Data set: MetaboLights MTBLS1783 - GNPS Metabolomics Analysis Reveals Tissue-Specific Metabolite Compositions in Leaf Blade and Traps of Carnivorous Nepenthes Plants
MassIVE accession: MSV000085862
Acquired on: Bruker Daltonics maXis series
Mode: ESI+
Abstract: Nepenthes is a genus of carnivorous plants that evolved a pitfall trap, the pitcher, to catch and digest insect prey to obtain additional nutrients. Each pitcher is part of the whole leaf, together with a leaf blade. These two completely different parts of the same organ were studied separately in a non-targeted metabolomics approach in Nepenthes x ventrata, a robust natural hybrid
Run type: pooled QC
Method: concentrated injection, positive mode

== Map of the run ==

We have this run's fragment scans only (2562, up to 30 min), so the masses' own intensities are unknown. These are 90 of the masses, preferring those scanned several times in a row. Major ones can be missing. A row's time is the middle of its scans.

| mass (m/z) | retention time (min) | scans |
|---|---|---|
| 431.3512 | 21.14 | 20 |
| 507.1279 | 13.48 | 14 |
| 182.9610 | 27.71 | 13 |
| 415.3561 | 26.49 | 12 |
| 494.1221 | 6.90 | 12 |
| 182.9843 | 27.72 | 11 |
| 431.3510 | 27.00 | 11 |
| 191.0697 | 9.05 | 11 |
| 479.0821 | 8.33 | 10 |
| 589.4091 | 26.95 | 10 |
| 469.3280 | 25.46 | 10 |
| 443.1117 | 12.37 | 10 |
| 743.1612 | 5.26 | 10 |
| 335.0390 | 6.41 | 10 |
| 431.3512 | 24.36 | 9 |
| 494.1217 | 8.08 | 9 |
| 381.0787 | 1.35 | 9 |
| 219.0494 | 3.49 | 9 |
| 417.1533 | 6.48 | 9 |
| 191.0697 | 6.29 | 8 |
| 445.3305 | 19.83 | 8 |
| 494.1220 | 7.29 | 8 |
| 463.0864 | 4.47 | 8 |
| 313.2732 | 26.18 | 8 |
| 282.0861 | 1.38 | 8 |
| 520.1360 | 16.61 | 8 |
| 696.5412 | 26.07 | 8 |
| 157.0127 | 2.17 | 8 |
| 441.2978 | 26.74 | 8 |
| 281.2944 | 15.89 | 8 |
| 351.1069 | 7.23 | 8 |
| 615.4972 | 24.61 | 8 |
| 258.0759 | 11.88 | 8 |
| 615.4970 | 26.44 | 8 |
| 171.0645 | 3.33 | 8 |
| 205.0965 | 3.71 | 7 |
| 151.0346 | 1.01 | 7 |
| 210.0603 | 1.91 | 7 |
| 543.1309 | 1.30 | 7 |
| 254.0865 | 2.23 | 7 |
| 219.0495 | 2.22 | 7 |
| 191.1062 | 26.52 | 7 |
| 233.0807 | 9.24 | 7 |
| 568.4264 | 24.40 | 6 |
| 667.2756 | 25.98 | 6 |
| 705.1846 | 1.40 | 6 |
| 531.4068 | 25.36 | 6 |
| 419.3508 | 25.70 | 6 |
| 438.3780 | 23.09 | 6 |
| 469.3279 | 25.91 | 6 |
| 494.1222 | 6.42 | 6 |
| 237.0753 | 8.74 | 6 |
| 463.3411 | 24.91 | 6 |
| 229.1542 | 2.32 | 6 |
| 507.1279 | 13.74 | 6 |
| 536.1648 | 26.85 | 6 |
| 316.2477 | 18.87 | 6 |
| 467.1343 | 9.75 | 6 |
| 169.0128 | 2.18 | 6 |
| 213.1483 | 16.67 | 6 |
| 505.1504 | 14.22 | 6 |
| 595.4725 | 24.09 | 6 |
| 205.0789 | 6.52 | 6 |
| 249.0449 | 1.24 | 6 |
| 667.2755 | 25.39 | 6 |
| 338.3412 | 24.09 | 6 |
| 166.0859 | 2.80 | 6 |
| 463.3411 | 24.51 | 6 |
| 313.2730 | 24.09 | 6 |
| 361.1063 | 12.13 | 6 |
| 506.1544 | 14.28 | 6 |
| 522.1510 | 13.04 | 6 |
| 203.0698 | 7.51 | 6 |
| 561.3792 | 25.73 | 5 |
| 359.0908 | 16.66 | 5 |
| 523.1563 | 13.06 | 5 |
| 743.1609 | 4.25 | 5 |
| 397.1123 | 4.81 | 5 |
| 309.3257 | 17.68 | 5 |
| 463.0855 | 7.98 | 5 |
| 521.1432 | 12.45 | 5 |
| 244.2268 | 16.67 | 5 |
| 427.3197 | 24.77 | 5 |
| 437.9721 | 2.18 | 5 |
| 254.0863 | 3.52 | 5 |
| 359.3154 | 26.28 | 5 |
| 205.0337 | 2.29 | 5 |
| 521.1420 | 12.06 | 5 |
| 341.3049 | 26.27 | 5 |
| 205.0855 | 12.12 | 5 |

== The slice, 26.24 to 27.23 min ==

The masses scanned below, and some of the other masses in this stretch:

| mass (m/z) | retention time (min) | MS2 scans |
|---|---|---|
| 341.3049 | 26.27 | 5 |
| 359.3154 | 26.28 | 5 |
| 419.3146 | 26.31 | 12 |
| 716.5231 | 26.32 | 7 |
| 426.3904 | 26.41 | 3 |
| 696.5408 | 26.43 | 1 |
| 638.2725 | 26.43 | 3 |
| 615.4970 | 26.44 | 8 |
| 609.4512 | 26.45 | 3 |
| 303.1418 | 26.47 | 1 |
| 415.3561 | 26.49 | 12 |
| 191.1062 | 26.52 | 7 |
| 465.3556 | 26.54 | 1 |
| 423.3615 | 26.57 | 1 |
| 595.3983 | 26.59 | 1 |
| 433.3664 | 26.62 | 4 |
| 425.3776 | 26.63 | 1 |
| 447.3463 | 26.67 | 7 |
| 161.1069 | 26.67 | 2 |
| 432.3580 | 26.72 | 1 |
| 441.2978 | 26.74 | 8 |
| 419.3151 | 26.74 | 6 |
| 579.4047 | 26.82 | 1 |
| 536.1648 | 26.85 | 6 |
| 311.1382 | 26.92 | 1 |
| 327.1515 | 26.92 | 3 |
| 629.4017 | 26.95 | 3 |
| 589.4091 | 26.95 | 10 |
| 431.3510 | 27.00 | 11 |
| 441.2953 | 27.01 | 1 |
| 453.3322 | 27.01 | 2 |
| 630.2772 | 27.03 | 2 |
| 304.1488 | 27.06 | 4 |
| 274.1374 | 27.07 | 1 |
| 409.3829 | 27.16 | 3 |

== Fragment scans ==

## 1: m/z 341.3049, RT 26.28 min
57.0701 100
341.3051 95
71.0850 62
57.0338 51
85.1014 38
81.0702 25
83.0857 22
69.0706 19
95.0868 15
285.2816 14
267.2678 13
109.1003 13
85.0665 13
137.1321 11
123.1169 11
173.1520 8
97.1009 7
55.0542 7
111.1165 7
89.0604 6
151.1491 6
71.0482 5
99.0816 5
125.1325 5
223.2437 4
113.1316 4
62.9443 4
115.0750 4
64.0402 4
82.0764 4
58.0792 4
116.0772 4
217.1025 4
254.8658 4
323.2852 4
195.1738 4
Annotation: Ion formula C21H41O3+; adduct and structure open. Estimated probability 1.00. Class: Glycerolipids.
Annotated peaks:
341.3051 = C21H41O3+ (precursor)
267.2678 = C18H35O+ (C3H6O2 lost)
137.1321 = C10H17+
125.1325 = C9H17+
123.1169 = C9H15+
115.0750 = C6H11O2+
113.1316 = C8H17+
111.1165 = C8H15+
109.1003 = C8H13+
97.1009 = C7H13+
85.1014 = C6H13+
83.0857 = C6H11+
81.0702 = C6H9+
71.0850 = C5H11+
71.0482 = C4H7O+
69.0706 = C5H9+
57.0701 = C4H9+
57.0338 = C3H5O+
55.0542 = C4H7+

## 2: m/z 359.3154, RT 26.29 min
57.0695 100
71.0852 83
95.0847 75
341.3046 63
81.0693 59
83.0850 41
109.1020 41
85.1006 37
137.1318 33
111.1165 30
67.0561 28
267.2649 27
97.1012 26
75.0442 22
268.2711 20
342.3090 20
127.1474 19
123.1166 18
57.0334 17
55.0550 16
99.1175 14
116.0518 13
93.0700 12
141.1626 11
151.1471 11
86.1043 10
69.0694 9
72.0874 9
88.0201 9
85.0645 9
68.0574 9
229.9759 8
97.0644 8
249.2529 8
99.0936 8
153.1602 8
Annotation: C21H42O4, [M+H]+: MG 18:0 or an isomer (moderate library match). Belongs to monoacylglycerol.
Annotated peaks:
341.3046 = C21H41O3+ (H2O lost)
151.1471 = C11H19+
137.1318 = C10H17+
123.1166 = C9H15+
111.1165 = C8H15+
109.1020 = C8H13+
99.1175 = C7H15+
97.1012 = C7H13+
95.0847 = C7H11+
85.1006 = C6H13+
85.0645 = C5H9O+
83.0850 = C6H11+
81.0693 = C6H9+
75.0442 = C3H7O2+
71.0852 = C5H11+
69.0694 = C5H9+
57.0695 = C4H9+
57.0334 = C3H5O+
55.0550 = C4H7+

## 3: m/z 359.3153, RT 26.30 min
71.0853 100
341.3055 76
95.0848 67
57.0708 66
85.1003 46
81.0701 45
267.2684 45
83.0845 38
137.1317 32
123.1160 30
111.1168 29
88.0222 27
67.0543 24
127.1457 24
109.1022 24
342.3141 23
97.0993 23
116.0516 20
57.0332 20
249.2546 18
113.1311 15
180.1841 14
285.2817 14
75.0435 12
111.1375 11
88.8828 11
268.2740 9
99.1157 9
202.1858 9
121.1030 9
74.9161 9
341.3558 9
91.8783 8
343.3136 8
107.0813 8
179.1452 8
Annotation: C21H42O4, [M+H]+: MG 18:0 or an isomer (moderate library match). Belongs to monoacylglycerol.
Annotated peaks:
341.3055 = C21H41O3+ (H2O lost)
267.2684 = C18H35O+ (C3H8O3 lost)
137.1317 = C10H17+
123.1160 = C9H15+
111.1168 = C8H15+
99.1157 = C7H15+
95.0848 = C7H11+
85.1003 = C6H13+
83.0845 = C6H11+
81.0701 = C6H9+
75.0435 = C3H7O2+
71.0853 = C5H11+
67.0543 = C5H7+
57.0708 = C4H9+
57.0332 = C3H5O+

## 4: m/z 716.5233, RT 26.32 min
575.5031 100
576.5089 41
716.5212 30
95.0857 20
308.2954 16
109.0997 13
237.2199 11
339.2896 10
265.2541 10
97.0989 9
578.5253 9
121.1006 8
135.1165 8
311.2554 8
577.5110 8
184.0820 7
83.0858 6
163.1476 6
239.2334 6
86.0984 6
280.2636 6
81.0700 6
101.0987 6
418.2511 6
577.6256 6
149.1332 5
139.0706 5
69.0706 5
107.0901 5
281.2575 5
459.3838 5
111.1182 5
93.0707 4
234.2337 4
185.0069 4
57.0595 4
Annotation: phosphatidylethanolamine; PE 34:2; C39H74NO8P; [M+H]+.
Annotated peaks:
716.5212 = C39H75NO8P+ (precursor)
575.5031 = C37H67O4+
459.3838 = C30H51O3+
339.2896 = C21H39O3+
308.2954 = C20H38NO+
280.2636 = C18H34NO+
237.2199 = C16H29O+
163.1476 = C12H19+
149.1332 = C11H17+
135.1165 = C10H15+
121.1006 = C9H13+
95.0857 = C7H11+
93.0707 = C7H9+
83.0858 = C6H11+
81.0700 = C6H9+
69.0706 = C5H9+

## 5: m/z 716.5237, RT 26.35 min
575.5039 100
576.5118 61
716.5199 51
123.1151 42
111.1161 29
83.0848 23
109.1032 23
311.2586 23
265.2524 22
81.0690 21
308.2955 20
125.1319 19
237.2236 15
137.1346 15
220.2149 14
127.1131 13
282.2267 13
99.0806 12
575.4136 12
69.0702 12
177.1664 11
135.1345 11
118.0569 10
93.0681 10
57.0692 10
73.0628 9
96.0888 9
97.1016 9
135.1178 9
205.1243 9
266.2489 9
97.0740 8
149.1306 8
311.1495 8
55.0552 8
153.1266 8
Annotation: phosphatidylethanolamine; PE 34:2; C39H74NO8P; [M+H]+.
Annotated peaks:
716.5199 = C39H75NO8P+ (precursor)
576.5118 = C33H71NO4P+
575.5039 = C37H67O4+
311.2586 = C19H35O3+
308.2955 = C20H38NO+
265.2524 = C18H33O+
153.1266 = C10H17O+
125.1319 = C9H17+
111.1161 = C8H15+
99.0806 = C6H11O+
97.1016 = C7H13+
83.0848 = C6H11+
81.0690 = C6H9+
69.0702 = C5H9+
57.0692 = C4H9+

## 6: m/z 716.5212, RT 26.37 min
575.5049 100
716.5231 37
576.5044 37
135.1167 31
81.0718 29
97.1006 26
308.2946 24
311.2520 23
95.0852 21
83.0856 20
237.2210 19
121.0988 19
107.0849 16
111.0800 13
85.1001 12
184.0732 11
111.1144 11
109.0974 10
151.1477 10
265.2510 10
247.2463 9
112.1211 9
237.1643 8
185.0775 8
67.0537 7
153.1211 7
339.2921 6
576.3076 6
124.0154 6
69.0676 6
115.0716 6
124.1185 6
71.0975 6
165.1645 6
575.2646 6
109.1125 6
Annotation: Ion formula C39H75NO8P+; adduct and structure open. Estimated probability 1.00. Class: Glycerophospholipids.
Annotated peaks:
716.5231 = C39H75NO8P+ (precursor)
575.5049 = C37H67O4+
308.2946 = C20H38NO+
265.2510 = C18H33O+
237.2210 = C16H29O+
237.1643 = C18H21+
184.0732 = C5H15NO4P+
151.1477 = C11H19+
135.1167 = C10H15+
124.0154 = C2H7NO3P+
111.0800 = C7H11O+
107.0849 = C8H11+
97.1006 = C7H13+
95.0852 = C7H11+
85.1001 = C6H13+
83.0856 = C6H11+
67.0537 = C5H7+

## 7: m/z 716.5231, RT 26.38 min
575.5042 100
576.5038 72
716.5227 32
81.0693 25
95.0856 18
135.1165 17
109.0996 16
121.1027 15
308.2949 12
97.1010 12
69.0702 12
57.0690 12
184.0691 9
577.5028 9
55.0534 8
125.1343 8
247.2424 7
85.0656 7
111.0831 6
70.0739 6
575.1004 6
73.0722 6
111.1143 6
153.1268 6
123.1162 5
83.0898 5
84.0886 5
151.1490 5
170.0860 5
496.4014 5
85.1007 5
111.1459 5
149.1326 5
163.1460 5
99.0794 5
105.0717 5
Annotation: Ion formula C39H75NO8P+; adduct and structure open. Estimated probability 0.99. Class: Glycerophospholipids.
Annotated peaks:
716.5227 = C39H75NO8P+ (precursor)
575.5042 = C37H67O4+
308.2949 = C20H38NO+
247.2424 = C18H31+
153.1268 = C10H17O+
149.1326 = C11H17+
135.1165 = C10H15+
123.1162 = C9H15+
99.0794 = C6H11O+
97.1010 = C7H13+
95.0856 = C7H11+
85.1007 = C6H13+
85.0656 = C5H9O+
81.0693 = C6H9+
69.0702 = C5H9+
57.0690 = C4H9+
55.0534 = C4H7+

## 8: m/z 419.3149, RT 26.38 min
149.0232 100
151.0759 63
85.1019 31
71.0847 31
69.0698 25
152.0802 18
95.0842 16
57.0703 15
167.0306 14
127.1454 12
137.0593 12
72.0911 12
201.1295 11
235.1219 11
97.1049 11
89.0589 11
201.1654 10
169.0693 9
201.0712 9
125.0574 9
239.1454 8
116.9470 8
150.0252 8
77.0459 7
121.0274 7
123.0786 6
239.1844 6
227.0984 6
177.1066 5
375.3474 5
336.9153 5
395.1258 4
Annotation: Ion formula C26H43O4+; adduct and structure open. Estimated probability 1.00. Class: Benzene and substituted derivatives.
Structure candidates for C26H42O4 [M+H]+, most likely first:
Diisononyl phthalate, CC(C)CCCCCCOC(=O)c1ccccc1C(=O)OCCCCCCC(C)C: 0.10
bis(4,6-dimethylheptyl) benzene-1,2-dicarboxylate, CC(C)CC(C)CCCOC(=O)c1ccccc1C(=O)OCCCC(C)CC(C)C: 0.06
bis(4,5-dimethylheptyl) benzene-1,2-dicarboxylate, CCC(C)C(C)CCCOC(=O)c1ccccc1C(=O)OCCCC(C)C(C)CC: 0.05
none of these: 0.79
Annotated peaks:
151.0759 = C9H11O2+
149.0232 = C8H5O3+
137.0593 = C8H9O2+
121.0274 = C7H5O2+
85.1019 = C6H13+
71.0847 = C5H11+
69.0698 = C5H9+
57.0703 = C4H9+

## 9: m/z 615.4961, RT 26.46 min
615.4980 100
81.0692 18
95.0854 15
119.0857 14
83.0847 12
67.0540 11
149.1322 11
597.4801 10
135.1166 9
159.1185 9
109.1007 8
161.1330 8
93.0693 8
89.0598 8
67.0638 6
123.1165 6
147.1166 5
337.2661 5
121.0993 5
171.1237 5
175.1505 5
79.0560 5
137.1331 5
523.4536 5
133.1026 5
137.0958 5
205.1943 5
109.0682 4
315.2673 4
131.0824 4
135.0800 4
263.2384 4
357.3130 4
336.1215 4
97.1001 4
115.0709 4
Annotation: Ion formula C39H67O5+; adduct and structure open. Estimated probability 0.91.
Annotated peaks:
615.4980 = C39H67O5+ (precursor)
357.3130 = C25H41O+
315.2673 = C22H35O+
205.1943 = C15H25+
161.1330 = C12H17+
149.1322 = C11H17+
147.1166 = C11H15+
137.1331 = C10H17+
137.0958 = C9H13O+
135.1166 = C10H15+
135.0800 = C9H11O+
123.1165 = C9H15+
119.0857 = C9H11+
109.1007 = C8H13+
97.1001 = C7H13+
95.0854 = C7H11+
93.0693 = C7H9+
83.0847 = C6H11+
81.0692 = C6H9+
67.0540 = C5H7+

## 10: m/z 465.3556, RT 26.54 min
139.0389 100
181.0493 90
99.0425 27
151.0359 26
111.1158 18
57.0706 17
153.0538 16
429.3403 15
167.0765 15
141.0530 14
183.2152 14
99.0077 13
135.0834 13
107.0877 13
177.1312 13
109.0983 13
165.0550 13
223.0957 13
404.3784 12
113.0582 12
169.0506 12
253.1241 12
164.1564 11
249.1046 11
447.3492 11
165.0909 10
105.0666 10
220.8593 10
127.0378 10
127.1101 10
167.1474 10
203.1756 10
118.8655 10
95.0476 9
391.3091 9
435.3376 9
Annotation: Ion formula C28H49O5+; adduct and structure open. Estimated probability 0.95.
Annotated peaks:
223.0957 = C12H15O4+
181.0493 = C9H9O4+
165.0909 = C10H13O2+
165.0550 = C9H9O3+
153.0538 = C8H9O3+
139.0389 = C7H7O3+
127.0378 = C6H7O3+
111.1158 = C8H15+
99.0077 = C4H3O3+
57.0706 = C4H9+

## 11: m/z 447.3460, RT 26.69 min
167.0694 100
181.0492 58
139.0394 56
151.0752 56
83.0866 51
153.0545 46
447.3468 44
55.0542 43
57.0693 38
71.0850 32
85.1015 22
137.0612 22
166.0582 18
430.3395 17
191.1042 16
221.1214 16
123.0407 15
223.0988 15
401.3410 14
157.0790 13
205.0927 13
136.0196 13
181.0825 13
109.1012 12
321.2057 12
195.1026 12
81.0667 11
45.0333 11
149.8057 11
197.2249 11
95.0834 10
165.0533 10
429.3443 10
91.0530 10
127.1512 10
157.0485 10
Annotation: Ion formula C28H47O4+; adduct and structure open. Estimated probability 0.98.
Annotated peaks:
447.3468 = C28H47O4+ (precursor)
401.3410 = C27H45O2+ (CH2O2 lost)
321.2057 = C19H29O4+
181.0492 = C9H9O4+
167.0694 = C9H11O3+
157.0485 = C7H9O4+
153.0545 = C8H9O3+
151.0752 = C9H11O2+
139.0394 = C7H7O3+
109.1012 = C8H13+
85.1015 = C6H13+
71.0850 = C5H11+
57.0693 = C4H9+
55.0542 = C4H7+
45.0333 = C2H5O+

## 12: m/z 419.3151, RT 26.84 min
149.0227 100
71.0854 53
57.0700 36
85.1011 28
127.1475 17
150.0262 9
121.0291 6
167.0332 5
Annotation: Neutral formula C26H42O4 ([M+H]+); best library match Diisononyl phthalate, SMILES O=C(OCCCCCCC(C)C)c1ccccc1C(=O)OCCCCCCC(C)C. No standard was run, so an isomer is possible. Compound class: Benzenoids > Benzene and substituted derivatives.
Annotated peaks:
149.0227 = C8H5O3+
121.0291 = C7H5O2+
85.1011 = C6H13+
71.0854 = C5H11+
57.0700 = C4H9+

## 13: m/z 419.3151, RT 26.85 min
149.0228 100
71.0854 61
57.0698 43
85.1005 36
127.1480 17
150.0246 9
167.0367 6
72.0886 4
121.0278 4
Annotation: [M+H]+ of Diisononyl phthalate (C26H42O4); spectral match. CC(C)CCCCCCOC(=O)c1ccccc1C(=O)OCCCCCCC(C)C The isomer Maxacalcitol (C=C1C(=CC=C2CCCC3(C)C2CCC3C(C)OCCC(C)(C)O)CC(O)CC1O) fits about as well. Compound class: Benzenoids > Benzene and substituted derivatives.
Annotated peaks:
149.0228 = C8H5O3+
121.0278 = C7H5O2+
85.1005 = C6H13+
71.0854 = C5H11+
57.0698 = C4H9+

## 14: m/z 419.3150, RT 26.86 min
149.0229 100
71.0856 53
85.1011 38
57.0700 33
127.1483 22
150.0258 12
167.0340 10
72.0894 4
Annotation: Level 3: related to the [M+H]+ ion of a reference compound, CC(CC(=O)OCC=CCO)C1CCC2C3CCC4CC(O)CCC4(C)C3CCC12C, with -CH2 (-14.0157 Da). That gives C26H42O4 ([M+H]+). Reads as one CH2 fewer (demethylated form or lower homolog). The formula is firmer than the structure.
Annotated peaks:
167.0340 = C8H7O4+
149.0229 = C8H5O3+
127.1483 = C9H19+
85.1011 = C6H13+
71.0856 = C5H11+
57.0700 = C4H9+

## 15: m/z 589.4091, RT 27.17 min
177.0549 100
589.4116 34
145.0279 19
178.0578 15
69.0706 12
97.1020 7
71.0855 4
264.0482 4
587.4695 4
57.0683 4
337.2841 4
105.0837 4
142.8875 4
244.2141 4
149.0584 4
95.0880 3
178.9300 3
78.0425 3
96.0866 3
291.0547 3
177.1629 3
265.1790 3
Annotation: Tentative composition C35H57O7+. A better scan would help confirm this. Estimated probability 0.78.
Annotated peaks:
589.4116 = C35H57O7+ (precursor)
177.0549 = C10H9O3+
145.0279 = C9H5O2+
71.0855 = C5H11+
69.0706 = C5H9+

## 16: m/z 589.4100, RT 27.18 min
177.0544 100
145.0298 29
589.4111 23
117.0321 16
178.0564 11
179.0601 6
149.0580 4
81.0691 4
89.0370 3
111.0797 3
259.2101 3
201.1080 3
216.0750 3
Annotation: Tentative composition C35H57O7+. A better scan would help confirm this. Estimated probability 0.78.
Annotated peaks:
589.4111 = C35H57O7+ (precursor)
177.0544 = C10H9O3+

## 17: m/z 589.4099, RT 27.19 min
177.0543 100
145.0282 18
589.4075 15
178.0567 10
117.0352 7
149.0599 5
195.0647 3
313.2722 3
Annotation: Tentative composition C35H57O7+. Estimated probability 0.80.
Annotated peaks:
589.4075 = C35H57O7+ (precursor)
177.0543 = C10H9O3+
149.0599 = C9H9O2+
145.0282 = C9H5O2+

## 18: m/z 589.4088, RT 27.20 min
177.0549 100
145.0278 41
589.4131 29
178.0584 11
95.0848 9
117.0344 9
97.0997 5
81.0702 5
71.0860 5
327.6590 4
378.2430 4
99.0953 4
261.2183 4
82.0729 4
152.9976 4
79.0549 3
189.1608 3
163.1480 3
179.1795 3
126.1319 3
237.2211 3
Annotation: Tentative composition C35H57O7+. Estimated probability 0.80.
Structure candidates for C35H56O7 [M+H]+, most likely first:
COc1cc(C=CC(=O)OCC2COC(=O)CCCCCCCCCCCCCCCCCCCCCO2)ccc1O: 0.40
none of these: 0.60
Annotated peaks:
589.4131 = C35H57O7+ (precursor)
177.0549 = C10H9O3+
145.0278 = C9H5O2+
95.0848 = C7H11+
81.0702 = C6H9+
71.0860 = C5H11+

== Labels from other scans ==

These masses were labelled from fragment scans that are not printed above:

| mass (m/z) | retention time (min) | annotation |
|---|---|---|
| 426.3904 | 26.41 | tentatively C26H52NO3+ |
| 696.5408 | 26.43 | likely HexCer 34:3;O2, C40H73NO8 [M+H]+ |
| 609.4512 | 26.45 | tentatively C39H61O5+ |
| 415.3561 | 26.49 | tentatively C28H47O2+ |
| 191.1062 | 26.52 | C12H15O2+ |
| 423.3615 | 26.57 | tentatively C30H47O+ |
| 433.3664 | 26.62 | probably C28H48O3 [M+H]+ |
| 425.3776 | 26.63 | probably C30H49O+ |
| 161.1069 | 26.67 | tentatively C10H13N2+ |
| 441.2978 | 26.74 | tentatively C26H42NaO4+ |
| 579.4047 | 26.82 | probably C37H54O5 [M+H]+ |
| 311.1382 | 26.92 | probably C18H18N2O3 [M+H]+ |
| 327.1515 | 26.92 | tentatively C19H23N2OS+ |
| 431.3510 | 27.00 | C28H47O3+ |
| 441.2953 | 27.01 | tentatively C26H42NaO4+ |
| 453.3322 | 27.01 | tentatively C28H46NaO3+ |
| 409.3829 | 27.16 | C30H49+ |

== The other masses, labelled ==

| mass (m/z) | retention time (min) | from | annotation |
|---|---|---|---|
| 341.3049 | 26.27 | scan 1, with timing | probably [M+H-H2O]+ of the molecule that gives 359.3154 (tentatively MG 18:0 or an isomer) |
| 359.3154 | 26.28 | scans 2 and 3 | tentatively MG 18:0 or an isomer, C21H42O4 [M+H]+ |
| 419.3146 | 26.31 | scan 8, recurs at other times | C26H43O4+ (perhaps background, or a peak's tail) |
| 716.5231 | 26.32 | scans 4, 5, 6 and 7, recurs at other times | PE 34:2, C39H74NO8P [M+H]+ (perhaps background, or a peak's tail) |
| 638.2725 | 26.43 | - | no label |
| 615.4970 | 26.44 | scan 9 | C39H67O5+ |
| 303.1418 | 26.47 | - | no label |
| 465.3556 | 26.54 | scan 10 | C28H49O5+ |
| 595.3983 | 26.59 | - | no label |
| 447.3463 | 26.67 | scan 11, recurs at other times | C28H47O4+ (perhaps background, or a peak's tail) |
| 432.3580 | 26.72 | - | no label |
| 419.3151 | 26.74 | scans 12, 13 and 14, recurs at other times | putatively Diisononyl phthalate or an isomer, C26H42O4 [M+H]+, usually a lab contaminant (perhaps background, or a peak's tail) |
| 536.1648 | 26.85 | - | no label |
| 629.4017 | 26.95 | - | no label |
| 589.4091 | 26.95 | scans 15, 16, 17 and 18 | tentatively C35H57O7+ |
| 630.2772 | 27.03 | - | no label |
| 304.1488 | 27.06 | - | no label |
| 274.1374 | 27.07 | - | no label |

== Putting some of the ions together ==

- At 26.28 min, 2 masses probably come from one molecule, tentatively MG 18:0 or an isomer (C21H42O4): 359.3154 [M+H]+ and 341.3049 [M+H-H2O]+.